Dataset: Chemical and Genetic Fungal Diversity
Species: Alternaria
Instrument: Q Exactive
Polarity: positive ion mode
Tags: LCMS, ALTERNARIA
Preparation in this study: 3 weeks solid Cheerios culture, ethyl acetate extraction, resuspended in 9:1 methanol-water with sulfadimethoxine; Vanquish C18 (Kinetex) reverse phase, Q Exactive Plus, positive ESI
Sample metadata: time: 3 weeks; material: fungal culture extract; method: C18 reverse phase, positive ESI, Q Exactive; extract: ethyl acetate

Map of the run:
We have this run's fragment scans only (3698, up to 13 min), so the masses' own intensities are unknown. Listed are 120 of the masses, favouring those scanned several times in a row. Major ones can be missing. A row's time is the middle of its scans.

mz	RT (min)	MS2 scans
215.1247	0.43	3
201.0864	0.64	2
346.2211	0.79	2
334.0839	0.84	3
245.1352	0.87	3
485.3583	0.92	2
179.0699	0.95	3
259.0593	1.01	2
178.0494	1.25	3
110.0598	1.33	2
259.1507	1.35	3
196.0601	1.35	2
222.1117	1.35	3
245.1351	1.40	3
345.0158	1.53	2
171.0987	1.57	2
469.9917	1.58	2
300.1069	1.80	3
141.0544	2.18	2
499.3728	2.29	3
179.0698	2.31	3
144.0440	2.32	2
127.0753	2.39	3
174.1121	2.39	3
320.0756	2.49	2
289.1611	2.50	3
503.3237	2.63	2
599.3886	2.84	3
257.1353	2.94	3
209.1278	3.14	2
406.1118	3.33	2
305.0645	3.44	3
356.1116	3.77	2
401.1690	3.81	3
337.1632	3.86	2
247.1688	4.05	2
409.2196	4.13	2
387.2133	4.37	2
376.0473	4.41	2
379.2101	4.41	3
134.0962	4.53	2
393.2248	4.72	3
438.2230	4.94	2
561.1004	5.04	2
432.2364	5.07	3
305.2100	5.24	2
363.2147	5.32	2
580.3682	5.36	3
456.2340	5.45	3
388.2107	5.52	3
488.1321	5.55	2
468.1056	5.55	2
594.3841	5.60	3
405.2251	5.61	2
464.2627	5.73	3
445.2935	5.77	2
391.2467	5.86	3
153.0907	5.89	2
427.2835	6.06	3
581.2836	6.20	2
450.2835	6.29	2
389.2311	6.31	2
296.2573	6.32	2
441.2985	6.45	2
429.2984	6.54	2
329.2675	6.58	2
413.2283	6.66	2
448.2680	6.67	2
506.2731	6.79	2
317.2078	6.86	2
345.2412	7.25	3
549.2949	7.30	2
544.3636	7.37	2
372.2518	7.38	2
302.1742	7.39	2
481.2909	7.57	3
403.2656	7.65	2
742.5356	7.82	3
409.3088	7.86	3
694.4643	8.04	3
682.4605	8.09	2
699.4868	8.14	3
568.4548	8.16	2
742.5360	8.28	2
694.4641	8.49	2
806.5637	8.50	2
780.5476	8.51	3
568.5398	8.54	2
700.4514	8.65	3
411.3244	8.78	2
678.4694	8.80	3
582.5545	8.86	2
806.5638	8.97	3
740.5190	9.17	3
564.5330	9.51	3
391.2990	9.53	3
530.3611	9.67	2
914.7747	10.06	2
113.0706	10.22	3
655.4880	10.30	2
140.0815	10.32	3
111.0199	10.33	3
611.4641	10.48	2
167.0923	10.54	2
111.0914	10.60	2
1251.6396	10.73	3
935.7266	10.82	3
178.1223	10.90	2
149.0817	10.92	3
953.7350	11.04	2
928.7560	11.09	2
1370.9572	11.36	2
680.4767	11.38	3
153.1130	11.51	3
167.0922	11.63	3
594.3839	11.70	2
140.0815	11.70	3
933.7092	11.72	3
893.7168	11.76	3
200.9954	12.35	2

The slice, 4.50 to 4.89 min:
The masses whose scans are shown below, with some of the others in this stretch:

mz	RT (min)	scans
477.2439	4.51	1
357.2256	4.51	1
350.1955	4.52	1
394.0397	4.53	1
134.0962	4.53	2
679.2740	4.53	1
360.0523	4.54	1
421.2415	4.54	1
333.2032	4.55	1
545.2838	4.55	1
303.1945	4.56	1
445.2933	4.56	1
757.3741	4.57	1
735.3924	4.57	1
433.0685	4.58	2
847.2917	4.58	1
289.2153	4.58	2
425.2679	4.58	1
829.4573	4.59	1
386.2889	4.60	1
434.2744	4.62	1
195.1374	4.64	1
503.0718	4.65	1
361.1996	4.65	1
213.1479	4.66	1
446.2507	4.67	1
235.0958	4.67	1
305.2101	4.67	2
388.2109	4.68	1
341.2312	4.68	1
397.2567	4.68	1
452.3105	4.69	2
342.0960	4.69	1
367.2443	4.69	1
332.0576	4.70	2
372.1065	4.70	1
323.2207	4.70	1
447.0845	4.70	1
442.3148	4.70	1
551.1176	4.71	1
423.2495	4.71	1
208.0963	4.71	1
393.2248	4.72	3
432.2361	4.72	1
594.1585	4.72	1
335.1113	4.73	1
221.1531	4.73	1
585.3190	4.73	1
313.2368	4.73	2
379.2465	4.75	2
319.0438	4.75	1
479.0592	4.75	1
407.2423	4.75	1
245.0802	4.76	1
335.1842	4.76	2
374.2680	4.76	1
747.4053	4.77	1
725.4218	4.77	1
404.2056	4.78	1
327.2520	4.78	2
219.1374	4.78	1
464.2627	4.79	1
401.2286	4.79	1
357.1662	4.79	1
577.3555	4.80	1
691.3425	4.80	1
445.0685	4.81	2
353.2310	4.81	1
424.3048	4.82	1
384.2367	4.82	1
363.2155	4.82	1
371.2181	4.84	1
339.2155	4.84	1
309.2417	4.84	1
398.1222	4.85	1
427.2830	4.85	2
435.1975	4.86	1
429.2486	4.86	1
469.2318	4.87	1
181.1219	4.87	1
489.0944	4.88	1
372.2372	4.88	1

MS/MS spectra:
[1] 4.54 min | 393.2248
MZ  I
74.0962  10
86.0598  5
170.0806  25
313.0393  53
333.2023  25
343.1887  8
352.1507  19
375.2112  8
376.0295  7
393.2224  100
Low-mass fragments fit 170.0806 C8H12NO3+, 86.0598 C4H8NO+, 74.0962 C4H12N+. No formula scored well. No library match.

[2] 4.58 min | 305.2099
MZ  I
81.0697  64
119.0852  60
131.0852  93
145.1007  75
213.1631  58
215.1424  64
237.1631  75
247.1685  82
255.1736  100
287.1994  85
Composition C19H29O3+; not identified further. Estimated probability 1.00.
Peak assignments:
- 287.1994: C19H27O2+ loss of H2O
- 255.1736: C18H23O+
- 247.1685: C16H23O2+ loss of C3H6O
- 237.1631: C18H21+
- 215.1424: C15H19O+ loss of C4H10O2
- 213.1631: C16H21+ loss of C3H8O3
- 145.1007: C11H13+
- 131.0852: C10H11+
- 119.0852: C9H11+
- 81.0697: C6H9+

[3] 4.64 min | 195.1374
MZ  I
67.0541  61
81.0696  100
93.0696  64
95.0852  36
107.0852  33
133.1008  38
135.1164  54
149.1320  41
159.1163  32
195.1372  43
Composition C12H19O2+; not identified further. Estimated probability 1.00.
Peak assignments:
- 195.1372: C12H19O2+ (precursor)
- 159.1163: C12H15+ loss of 2 H2O
- 149.1320: C11H17+ loss of CH2O2
- 135.1164: C10H15+ loss of C2H4O2
- 133.1008: C10H13+ loss of C2H6O2
- 107.0852: C8H11+ loss of C4H8O2
- 95.0852: C7H11+
- 93.0696: C7H9+
- 81.0696: C6H9+
- 67.0541: C5H7+

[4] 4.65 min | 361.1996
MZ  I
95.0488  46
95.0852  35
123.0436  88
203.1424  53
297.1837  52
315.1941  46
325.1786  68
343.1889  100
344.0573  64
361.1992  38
Composition C21H29O5+; not identified further. Estimated probability 1.00. Class: Prenol lipids.
Peak assignments:
- 361.1992: C21H29O5+ (precursor)
- 343.1889: C21H27O4+ loss of H2O
- 325.1786: C21H25O3+ loss of 2 H2O
- 315.1941: C20H27O3+ loss of CH2O2
- 297.1837: C20H25O2+ loss of CH2O2 + H2O
- 203.1424: C14H19O+
- 123.0436: C7H7O2+
- 95.0852: C7H11+
- 95.0488: C6H7O+

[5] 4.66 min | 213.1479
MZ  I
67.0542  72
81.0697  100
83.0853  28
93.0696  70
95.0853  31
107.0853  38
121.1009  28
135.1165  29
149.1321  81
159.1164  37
Composition C12H21O3+; not identified further. Estimated probability 1.00.
Peak assignments:
- 159.1164: C12H15+ loss of 3 H2O
- 149.1321: C11H17+ loss of CH2O2 + H2O
- 135.1165: C10H15+ loss of C2H6O3
- 107.0853: C8H11+
- 95.0853: C7H11+
- 93.0696: C7H9+
- 83.0853: C6H11+
- 81.0697: C6H9+
- 67.0542: C5H7+

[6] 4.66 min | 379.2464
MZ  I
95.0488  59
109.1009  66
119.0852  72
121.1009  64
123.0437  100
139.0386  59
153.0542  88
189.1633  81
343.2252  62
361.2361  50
Composition C22H35O5+; not identified further. Estimated probability 1.00. Class: Prenol lipids.
Peak assignments:
- 361.2361: C22H33O4+ loss of H2O
- 343.2252: C22H31O3+ loss of 2 H2O
- 189.1633: C14H21+
- 153.0542: C8H9O3+
- 139.0386: C7H7O3+
- 123.0437: C7H7O2+
- 119.0852: C9H11+
- 109.1009: C8H13+
- 95.0488: C6H7O+

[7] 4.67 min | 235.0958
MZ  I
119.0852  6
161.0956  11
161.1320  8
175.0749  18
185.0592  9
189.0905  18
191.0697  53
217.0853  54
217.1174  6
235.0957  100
Likely formula C13H14O4 ([M+H]+, ion C13H15O4+). Estimated probability 0.82.
Peak assignments:
- 235.0957: C13H15O4+ (precursor)
- 217.0853: C13H13O3+ loss of H2O
- 191.0697: C11H11O3+ loss of C2H4O
- 189.0905: C12H13O2+ loss of CH2O2
- 185.0592: C12H9O2+
- 175.0749: C11H11O2+ loss of C2H4O2
- 161.0956: C11H13O+ loss of C2H2O3
- 119.0852: C9H11+

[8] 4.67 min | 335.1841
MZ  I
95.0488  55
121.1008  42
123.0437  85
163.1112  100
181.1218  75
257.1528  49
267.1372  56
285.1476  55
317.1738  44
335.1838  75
Composition C19H27O5+; not identified further. Estimated probability 1.00.
Peak assignments:
- 335.1838: C19H27O5+ (precursor)
- 317.1738: C19H25O4+ loss of H2O
- 285.1476: C18H21O3+
- 267.1372: C18H19O2+
- 257.1528: C17H21O2+ loss of C2H6O3
- 181.1218: C11H17O2+
- 163.1112: C11H15O+
- 123.0437: C7H7O2+
- 95.0488: C6H7O+

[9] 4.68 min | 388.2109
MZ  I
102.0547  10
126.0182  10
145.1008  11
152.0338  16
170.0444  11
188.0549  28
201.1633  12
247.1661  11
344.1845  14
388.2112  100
Tentative composition C22H30NO5+. Estimated probability 0.78.
Peak assignments:
- 388.2112: C22H30NO5+ (precursor)
- 344.1845: C20H26NO4+ loss of C2H4O
- 201.1633: C15H21+
- 188.0549: C7H10NO5+
- 170.0444: C7H8NO4+
- 152.0338: C7H6NO3+
- 145.1008: C11H13+
- 126.0182: C5H4NO3+
- 102.0547: C4H8NO2+

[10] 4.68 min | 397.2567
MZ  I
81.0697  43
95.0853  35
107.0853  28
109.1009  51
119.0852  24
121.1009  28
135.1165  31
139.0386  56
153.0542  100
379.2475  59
Composition C22H37O6+; not identified further. Estimated probability 0.97. Class: Prenol lipids.
Peak assignments:
- 379.2475: C22H35O5+ loss of H2O
- 153.0542: C8H9O3+
- 139.0386: C7H7O3+
- 135.1165: C10H15+
- 119.0852: C9H11+
- 109.1009: C8H13+
- 107.0853: C8H11+
- 95.0853: C7H11+
- 81.0697: C6H9+

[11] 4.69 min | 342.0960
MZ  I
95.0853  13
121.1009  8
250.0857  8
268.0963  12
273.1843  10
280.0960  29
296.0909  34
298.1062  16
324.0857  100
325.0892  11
Likely formula C18H15NO6 ([M+H]+, ion C18H16NO6+). Estimated probability 0.92.
Peak assignments:
- 324.0857: C18H14NO5+ loss of H2O
- 298.1062: C17H16NO4+ loss of CO2
- 296.0909: C17H14NO4+ loss of CH2O2
- 280.0960: C17H14NO3+ loss of CH2O3
- 268.0963: C16H14NO3+ loss of C2H2O3
- 250.0857: C16H12NO2+ loss of C2H4O4

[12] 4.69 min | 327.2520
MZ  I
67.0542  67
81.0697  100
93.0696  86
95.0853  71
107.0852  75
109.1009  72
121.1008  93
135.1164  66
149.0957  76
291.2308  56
Composition C19H35O4+; not identified further. Estimated probability 1.00.
Peak assignments:
- 291.2308: C19H31O2+ loss of 2 H2O
- 149.0957: C10H13O+
- 135.1164: C10H15+
- 109.1009: C8H13+
- 107.0852: C8H11+
- 95.0853: C7H11+
- 93.0696: C7H9+
- 81.0697: C6H9+
- 67.0542: C5H7+

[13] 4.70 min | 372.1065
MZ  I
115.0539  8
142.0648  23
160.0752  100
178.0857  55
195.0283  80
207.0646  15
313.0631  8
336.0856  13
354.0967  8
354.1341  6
Likely formula C19H17NO7 ([M+H]+, ion C19H18NO7+). Estimated probability 0.80.
Peak assignments:
- 354.0967: C19H16NO6+ loss of H2O
- 336.0856: C19H14NO5+ loss of 2 H2O
- 207.0646: C11H11O4+
- 195.0283: C9H7O5+
- 178.0857: C10H12NO2+
- 160.0752: C10H10NO+
- 142.0648: C10H8N+
- 115.0539: C9H7+

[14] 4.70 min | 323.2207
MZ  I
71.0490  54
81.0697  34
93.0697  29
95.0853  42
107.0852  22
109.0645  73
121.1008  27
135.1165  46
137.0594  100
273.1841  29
Composition C19H31O4+; not identified further. Estimated probability 1.00.
Peak assignments:
- 273.1841: C18H25O2+
- 137.0594: C8H9O2+
- 135.1165: C10H15+
- 109.0645: C7H9O+
- 107.0852: C8H11+
- 95.0853: C7H11+
- 93.0697: C7H9+
- 81.0697: C6H9+
- 71.0490: C4H7O+

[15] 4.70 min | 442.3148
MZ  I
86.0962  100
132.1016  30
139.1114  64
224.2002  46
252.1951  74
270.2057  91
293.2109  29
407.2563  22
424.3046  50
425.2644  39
Likely formula C24H43NO6 ([M+H]+, ion C24H44NO6+). Estimated probability 0.87.
Peak assignments:
- 424.3046: C24H42NO5+ loss of H2O
- 293.2109: C18H29O3+
- 270.2057: C15H28NO3+
- 252.1951: C15H26NO2+
- 224.2002: C14H26NO+
- 139.1114: C9H15O+
- 132.1016: C6H14NO2+
- 86.0962: C5H12N+

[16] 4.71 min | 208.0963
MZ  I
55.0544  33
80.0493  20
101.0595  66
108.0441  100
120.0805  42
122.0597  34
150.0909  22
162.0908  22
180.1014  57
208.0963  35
Composition C11H14NO3+; not identified further. Estimated probability 0.99.
Peak assignments:
- 208.0963: C11H14NO3+ (precursor)
- 180.1014: C10H14NO2+ loss of CO
- 162.0908: C10H12NO+ loss of CH2O2
- 150.0909: C9H12NO+ loss of C2H2O2
- 122.0597: C7H8NO+ loss of C4H6O2
- 120.0805: C8H10N+ loss of C3H4O3
- 108.0441: C6H6NO+
- 101.0595: C5H9O2+
- 80.0493: C5H6N+
- 55.0544: C4H7+
Ranked candidates:
- 5-[2-formyl-5-(hydroxymethyl)pyrrol-1-yl]pentanoic acid, O=Cc1ccc(CO)n1CCCCC(=O)O as [M+H-H2O]+ (in silico) 6%
- CC(C)C1C(=O)OCc2ccc(C=O)n21 as [M+H]+ 6%
- CC(CC(=O)O)Cn1c(C=O)ccc1CO as [M+H-H2O]+ (in silico) 3%
- none of these 85%

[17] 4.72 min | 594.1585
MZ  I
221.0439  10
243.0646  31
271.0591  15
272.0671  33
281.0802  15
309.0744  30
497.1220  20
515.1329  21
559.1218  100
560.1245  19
Likely formula C30H24O12 ([M+NH4]+, ion C30H28NO12+). Estimated probability 0.97.
Peak assignments:
- 559.1218: C30H23O11+ loss of H2O + NH3
- 515.1329: C29H23O9+ loss of CH5NO3
- 497.1220: C29H21O8+
- 309.0744: C18H13O5+
- 281.0802: C17H13O4+
- 272.0671: C15H12O5+•
- 271.0591: C15H11O5+
- 243.0646: C14H11O4+
- 221.0439: C11H9O5+
Ranked candidates for C30H24O12 [M+NH4]+:
- COc1cc(O)c2c(c1)C1=C(c3c(O)c(O)cc(C)c3-c3cc(OC)cc(O)c3C(=O)O)C(=O)C(O)=CC1(C)OC2=O 20%
- COc1cc(O)c2c(c1)C1=CC(=O)C3(O)Oc4c(O)cc(C)c(-c5cc(OC)cc(O)c5C(=O)O)c4C3C1(C)OC2=O (in silico) 3%
- none of these 77%

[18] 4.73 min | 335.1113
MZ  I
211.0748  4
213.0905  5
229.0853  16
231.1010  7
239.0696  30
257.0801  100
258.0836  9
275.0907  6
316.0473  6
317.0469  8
Likely formula C17H18O7 ([M+H]+, ion C17H19O7+). Estimated probability 0.96.
Peak assignments:
- 275.0907: C15H15O5+ loss of C2H4O2
- 257.0801: C15H13O4+ loss of C2H6O3
- 239.0696: C15H11O3+
- 231.1010: C14H15O3+
- 229.0853: C14H13O3+
- 213.0905: C14H13O2+
- 211.0748: C14H11O2+

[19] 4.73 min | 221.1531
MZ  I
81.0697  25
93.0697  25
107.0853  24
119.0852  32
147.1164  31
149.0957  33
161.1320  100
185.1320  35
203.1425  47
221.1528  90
Composition C14H21O2+; not identified further. Estimated probability 1.00.
Peak assignments:
- 221.1528: C14H21O2+ (precursor)
- 203.1425: C14H19O+ loss of H2O
- 185.1320: C14H17+ loss of 2 H2O
- 161.1320: C12H17+ loss of C2H4O2
- 149.0957: C10H13O+ loss of C4H8O
- 147.1164: C11H15+ loss of C3H6O2
- 119.0852: C9H11+
- 107.0853: C8H11+
- 93.0697: C7H9+
- 81.0697: C6H9+

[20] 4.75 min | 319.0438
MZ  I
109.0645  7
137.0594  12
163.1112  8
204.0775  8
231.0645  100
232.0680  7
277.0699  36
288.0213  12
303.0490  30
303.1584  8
Composition C15H11O8+; not identified further. Estimated probability 0.97.
Peak assignments:
- 231.0645: C13H11O4+ loss of C2O4

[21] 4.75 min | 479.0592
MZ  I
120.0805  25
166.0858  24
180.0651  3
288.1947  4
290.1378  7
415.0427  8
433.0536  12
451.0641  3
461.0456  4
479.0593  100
Neutral losses: CO to 451.0641, CH2O2 to 433.0536, CH2O2 + H2O to 415.0427. Low-mass fragments fit 120.0805 C8H10N+. No formula scored well. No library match.

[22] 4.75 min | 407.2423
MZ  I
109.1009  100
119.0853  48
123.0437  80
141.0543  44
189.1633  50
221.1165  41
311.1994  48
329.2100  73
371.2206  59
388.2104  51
Likely formula C23H34O6 ([M+H]+, ion C23H35O6+). Estimated probability 0.93.
Peak assignments:
- 371.2206: C23H31O4+ loss of 2 H2O
- 329.2100: C21H29O3+ loss of C2H6O3
- 311.1994: C21H27O2+
- 221.1165: C13H17O3+
- 189.1633: C14H21+
- 141.0543: C7H9O3+
- 123.0437: C7H7O2+
- 119.0853: C9H11+
- 109.1009: C8H13+

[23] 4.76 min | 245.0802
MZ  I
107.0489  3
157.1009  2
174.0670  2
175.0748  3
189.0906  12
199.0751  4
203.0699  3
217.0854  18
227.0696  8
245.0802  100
Likely formula C14H12O4 ([M+H]+, ion C14H13O4+). Estimated probability 0.86.
Peak assignments:
- 245.0802: C14H13O4+ (precursor)
- 227.0696: C14H11O3+ loss of H2O
- 217.0854: C13H13O3+ loss of CO
- 203.0699: C12H11O3+ loss of C2H2O
- 199.0751: C13H11O2+ loss of CH2O2
- 189.0906: C12H13O2+ loss of C2O2
- 175.0748: C11H11O2+ loss of C3H2O2
- 174.0670: C11H10O2+•
- 157.1009: C12H13+ loss of C2O4
- 107.0489: C7H7O+

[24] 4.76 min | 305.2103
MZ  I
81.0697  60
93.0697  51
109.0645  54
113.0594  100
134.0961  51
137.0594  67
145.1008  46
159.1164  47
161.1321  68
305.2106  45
Composition C19H29O3+; not identified further. Estimated probability 1.00.
Peak assignments:
- 305.2106: C19H29O3+ (precursor)
- 161.1321: C12H17+
- 159.1164: C12H15+
- 145.1008: C11H13+
- 137.0594: C8H9O2+
- 113.0594: C6H9O2+
- 109.0645: C7H9O+
- 93.0697: C7H9+
- 81.0697: C6H9+

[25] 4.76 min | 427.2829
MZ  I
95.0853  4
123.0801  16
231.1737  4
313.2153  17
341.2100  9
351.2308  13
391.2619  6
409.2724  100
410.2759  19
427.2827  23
Composition C27H39O4+; not identified further. Estimated probability 1.00.
Peak assignments:
- 427.2827: C27H39O4+ (precursor)
- 409.2724: C27H37O3+ loss of H2O
- 391.2619: C27H35O2+ loss of 2 H2O
- 351.2308: C24H31O2+ loss of C3H8O2
- 341.2100: C22H29O3+ loss of C5H10O
- 313.2153: C21H29O2+
- 123.0801: C8H11O+

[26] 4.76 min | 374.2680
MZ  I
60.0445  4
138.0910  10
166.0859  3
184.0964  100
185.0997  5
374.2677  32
Formula only (level 4): C23H35NO3, [M+H]+.
Peak assignments:
- 374.2677: C23H36NO3+ (precursor)
- 184.0964: C9H14NO3+
- 138.0910: C8H12NO+
- 60.0445: C2H6NO+

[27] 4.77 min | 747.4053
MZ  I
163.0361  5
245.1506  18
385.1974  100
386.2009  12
Composition C42H60NaO10+; not identified further. Estimated probability 0.97. Class: Naphthopyrans.
Peak assignments:
- 385.1974: C21H30NaO5+
- 245.1506: C14H22NaO2+
- 163.0361: C7H8NaO3+

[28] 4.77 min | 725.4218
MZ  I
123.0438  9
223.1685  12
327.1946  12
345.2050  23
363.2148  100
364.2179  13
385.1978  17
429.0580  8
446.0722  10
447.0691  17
Composition C42H61O10+; not identified further. Estimated probability 0.92.
Peak assignments:
- 363.2148: C21H31O5+
- 345.2050: C21H29O4+
- 327.1946: C21H27O3+
- 223.1685: C14H23O2+
- 123.0438: C7H7O2+

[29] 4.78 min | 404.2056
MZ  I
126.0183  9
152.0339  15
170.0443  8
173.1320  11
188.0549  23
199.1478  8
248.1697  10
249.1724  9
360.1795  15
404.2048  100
Composition C22H30NO6+; not identified further. Estimated probability 1.00.
Peak assignments:
- 404.2048: C22H30NO6+ (precursor)
- 360.1795: C20H26NO5+ loss of C2H4O
- 249.1724: C15H23NO2+•
- 199.1478: C15H19+
- 188.0549: C7H10NO5+
- 173.1320: C13H17+
- 170.0443: C7H8NO4+
- 152.0339: C7H6NO3+
- 126.0183: C5H4NO3+

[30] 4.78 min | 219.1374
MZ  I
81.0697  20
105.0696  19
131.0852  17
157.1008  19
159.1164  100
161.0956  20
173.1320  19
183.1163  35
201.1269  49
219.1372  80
Composition C14H19O2+; not identified further. Estimated probability 1.00.
Peak assignments:
- 219.1372: C14H19O2+ (precursor)
- 201.1269: C14H17O+ loss of H2O
- 183.1163: C14H15+ loss of 2 H2O
- 173.1320: C13H17+ loss of CH2O2
- 161.0956: C11H13O+ loss of C3H6O
- 159.1164: C12H15+ loss of C2H4O2
- 157.1008: C12H13+ loss of C2H6O2
- 131.0852: C10H11+ loss of C4H8O2
- 105.0696: C8H9+
- 81.0697: C6H9+

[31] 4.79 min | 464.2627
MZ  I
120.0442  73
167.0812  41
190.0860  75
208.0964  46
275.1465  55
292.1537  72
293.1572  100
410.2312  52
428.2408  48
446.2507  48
Likely formula C25H37NO7 ([M+H]+, ion C25H38NO7+). Estimated probability 0.84.
Peak assignments:
- 428.2408: C25H34NO5+ loss of 2 H2O
- 410.2312: C25H32NO4+ loss of 3 H2O
- 292.1537: C16H22NO4+
- 208.0964: C11H14NO3+
- 190.0860: C11H12NO2+
- 120.0442: C7H6NO+

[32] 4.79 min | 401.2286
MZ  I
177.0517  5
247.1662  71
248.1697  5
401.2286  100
Likely formula C22H34O5 ([M+Na]+, ion C22H34NaO5+). Estimated probability 1.00. Class: Prenol lipids.
Peak assignments:
- 401.2286: C22H34NaO5+ (precursor)
- 247.1662: C14H24NaO2+
- 177.0517: C8H10NaO3+
Ranked candidates for C22H34O5 [M+Na]+:
- Tricycloalternarene 7b, COC1CCC2=C(CC3C(C(C)CCC(O)C(C)(C)O)=CCC3(C)O2)C1=O 9%
- Tricycloalternarene 7a, COC1CCC(=O)C2=C1OC1(C)CC=C(C(C)CCC(O)C(C)(C)O)C1C2 7%
- none of these 84%

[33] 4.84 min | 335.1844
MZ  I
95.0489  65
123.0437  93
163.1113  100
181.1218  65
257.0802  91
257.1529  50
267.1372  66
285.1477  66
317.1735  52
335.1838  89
Likely formula C19H26O5 ([M+H]+, ion C19H27O5+). Estimated probability 0.95.
Peak assignments:
- 335.1838: C19H27O5+ (precursor)
- 317.1735: C19H25O4+ loss of H2O
- 285.1477: C18H21O3+
- 267.1372: C18H19O2+
- 257.1529: C17H21O2+ loss of C2H6O3
- 181.1218: C11H17O2+
- 163.1113: C11H15O+
- 123.0437: C7H7O2+
- 95.0489: C6H7O+
Ranked candidates for C19H26O5 [M+H]+:
- Methyl nortricycloalternarate, COC(=O)CCC(C)C1=CCC2(C)OC3=C(CC12)C(=O)CCC3O 6%
- COC1CCC(=O)C2=C1OC1(C)CC=C(C(C)CCC(=O)O)C1C2 (in silico) 4%
- none of these 90%

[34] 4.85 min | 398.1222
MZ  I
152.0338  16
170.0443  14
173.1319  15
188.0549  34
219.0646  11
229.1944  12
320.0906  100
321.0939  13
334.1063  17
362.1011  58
Composition C21H20NO7+; not identified further. Estimated probability 0.91.
Peak assignments:
- 362.1011: C21H16NO5+ loss of 2 H2O
- 334.1063: C20H16NO4+ loss of CH2O2 + H2O
- 320.0906: C19H14NO4+ loss of C2H6O3
- 219.0646: C12H11O4+
- 188.0549: C7H10NO5+
- 170.0443: C7H8NO4+
- 152.0338: C7H6NO3+

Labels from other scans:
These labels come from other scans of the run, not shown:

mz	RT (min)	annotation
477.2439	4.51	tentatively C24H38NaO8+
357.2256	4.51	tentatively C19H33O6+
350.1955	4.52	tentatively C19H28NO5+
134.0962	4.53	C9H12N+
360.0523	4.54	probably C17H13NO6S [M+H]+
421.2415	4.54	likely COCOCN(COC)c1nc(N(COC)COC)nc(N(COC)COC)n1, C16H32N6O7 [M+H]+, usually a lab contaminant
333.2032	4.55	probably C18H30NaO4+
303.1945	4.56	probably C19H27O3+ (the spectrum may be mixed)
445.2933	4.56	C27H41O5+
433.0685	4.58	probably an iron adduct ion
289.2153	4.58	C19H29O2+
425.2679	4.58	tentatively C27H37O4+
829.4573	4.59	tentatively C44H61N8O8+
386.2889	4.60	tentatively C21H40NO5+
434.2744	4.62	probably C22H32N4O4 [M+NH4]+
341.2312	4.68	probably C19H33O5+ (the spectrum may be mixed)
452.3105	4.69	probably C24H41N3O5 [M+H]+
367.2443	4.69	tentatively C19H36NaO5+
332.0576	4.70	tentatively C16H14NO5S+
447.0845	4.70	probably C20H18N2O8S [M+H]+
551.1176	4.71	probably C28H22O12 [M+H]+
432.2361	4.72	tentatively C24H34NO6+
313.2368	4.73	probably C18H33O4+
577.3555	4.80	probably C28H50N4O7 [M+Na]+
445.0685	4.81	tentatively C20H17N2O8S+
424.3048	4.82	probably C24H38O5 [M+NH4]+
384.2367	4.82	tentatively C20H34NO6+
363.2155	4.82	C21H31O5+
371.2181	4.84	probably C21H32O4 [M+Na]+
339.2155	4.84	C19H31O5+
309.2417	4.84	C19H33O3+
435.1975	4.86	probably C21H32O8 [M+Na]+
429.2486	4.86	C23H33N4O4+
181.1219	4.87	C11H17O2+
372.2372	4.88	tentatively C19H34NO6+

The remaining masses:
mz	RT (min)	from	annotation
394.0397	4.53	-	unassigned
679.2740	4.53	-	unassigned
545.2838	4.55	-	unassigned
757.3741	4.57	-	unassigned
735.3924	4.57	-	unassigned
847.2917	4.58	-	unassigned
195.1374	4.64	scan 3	C12H19O2+
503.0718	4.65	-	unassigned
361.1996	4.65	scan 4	C21H29O5+
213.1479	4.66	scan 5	C12H21O3+
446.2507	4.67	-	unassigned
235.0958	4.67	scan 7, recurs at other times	probably C13H14O4 [M+H]+ (perhaps background, or a peak's tail)
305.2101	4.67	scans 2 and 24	C19H29O3+
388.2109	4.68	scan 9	tentatively C22H30NO5+
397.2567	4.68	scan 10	C22H37O6+
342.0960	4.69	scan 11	probably C18H15NO6 [M+H]+
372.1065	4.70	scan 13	probably C19H17NO7 [M+H]+
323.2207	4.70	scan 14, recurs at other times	C19H31O4+ (perhaps background, or a peak's tail)
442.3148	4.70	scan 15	probably C24H43NO6 [M+H]+
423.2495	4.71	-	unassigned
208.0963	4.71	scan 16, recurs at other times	C11H14NO3+ (perhaps background, or a peak's tail)
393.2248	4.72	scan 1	unassigned
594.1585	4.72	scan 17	probably C30H24O12 [M+NH4]+
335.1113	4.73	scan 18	probably C17H18O7 [M+H]+
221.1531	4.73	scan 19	C14H21O2+
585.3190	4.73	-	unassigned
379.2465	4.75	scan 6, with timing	probably [M+H]+ of the molecule that gives 401.2286 (C22H34O5)
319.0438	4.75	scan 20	C15H11O8+
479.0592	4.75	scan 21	unassigned
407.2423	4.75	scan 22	probably C23H34O6 [M+H]+
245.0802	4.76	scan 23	probably C14H12O4 [M+H]+
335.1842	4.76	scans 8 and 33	probably C19H26O5 [M+H]+
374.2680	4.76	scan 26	probably C23H35NO3 [M+H]+
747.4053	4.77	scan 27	C42H60NaO10+
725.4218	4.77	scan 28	C42H61O10+
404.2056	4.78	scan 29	C22H30NO6+
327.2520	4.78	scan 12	C19H35O4+
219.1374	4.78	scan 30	C14H19O2+
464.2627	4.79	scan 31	probably C25H37NO7 [M+H]+
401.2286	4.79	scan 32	probably C22H34O5 [M+Na]+
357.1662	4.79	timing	probably [M+Na]+ of the molecule that gives 335.1842 (C19H26O5)
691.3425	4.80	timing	probably [2M+Na]+ of the molecule that gives 335.1842 (C19H26O5)
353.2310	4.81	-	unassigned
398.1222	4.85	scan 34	C21H20NO7+
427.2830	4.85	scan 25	C27H39O4+
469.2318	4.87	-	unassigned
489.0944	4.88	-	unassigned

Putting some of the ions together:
- At 4.76 min, 3 masses probably come from one molecule, C19H26O5: 335.1842 [M+H]+, 357.1662 [M+Na]+ and 691.3425 [2M+Na]+.
- At 4.79 min, 2 masses probably come from one molecule, C22H34O5: 401.2286 [M+Na]+ and 379.2465 [M+H]+.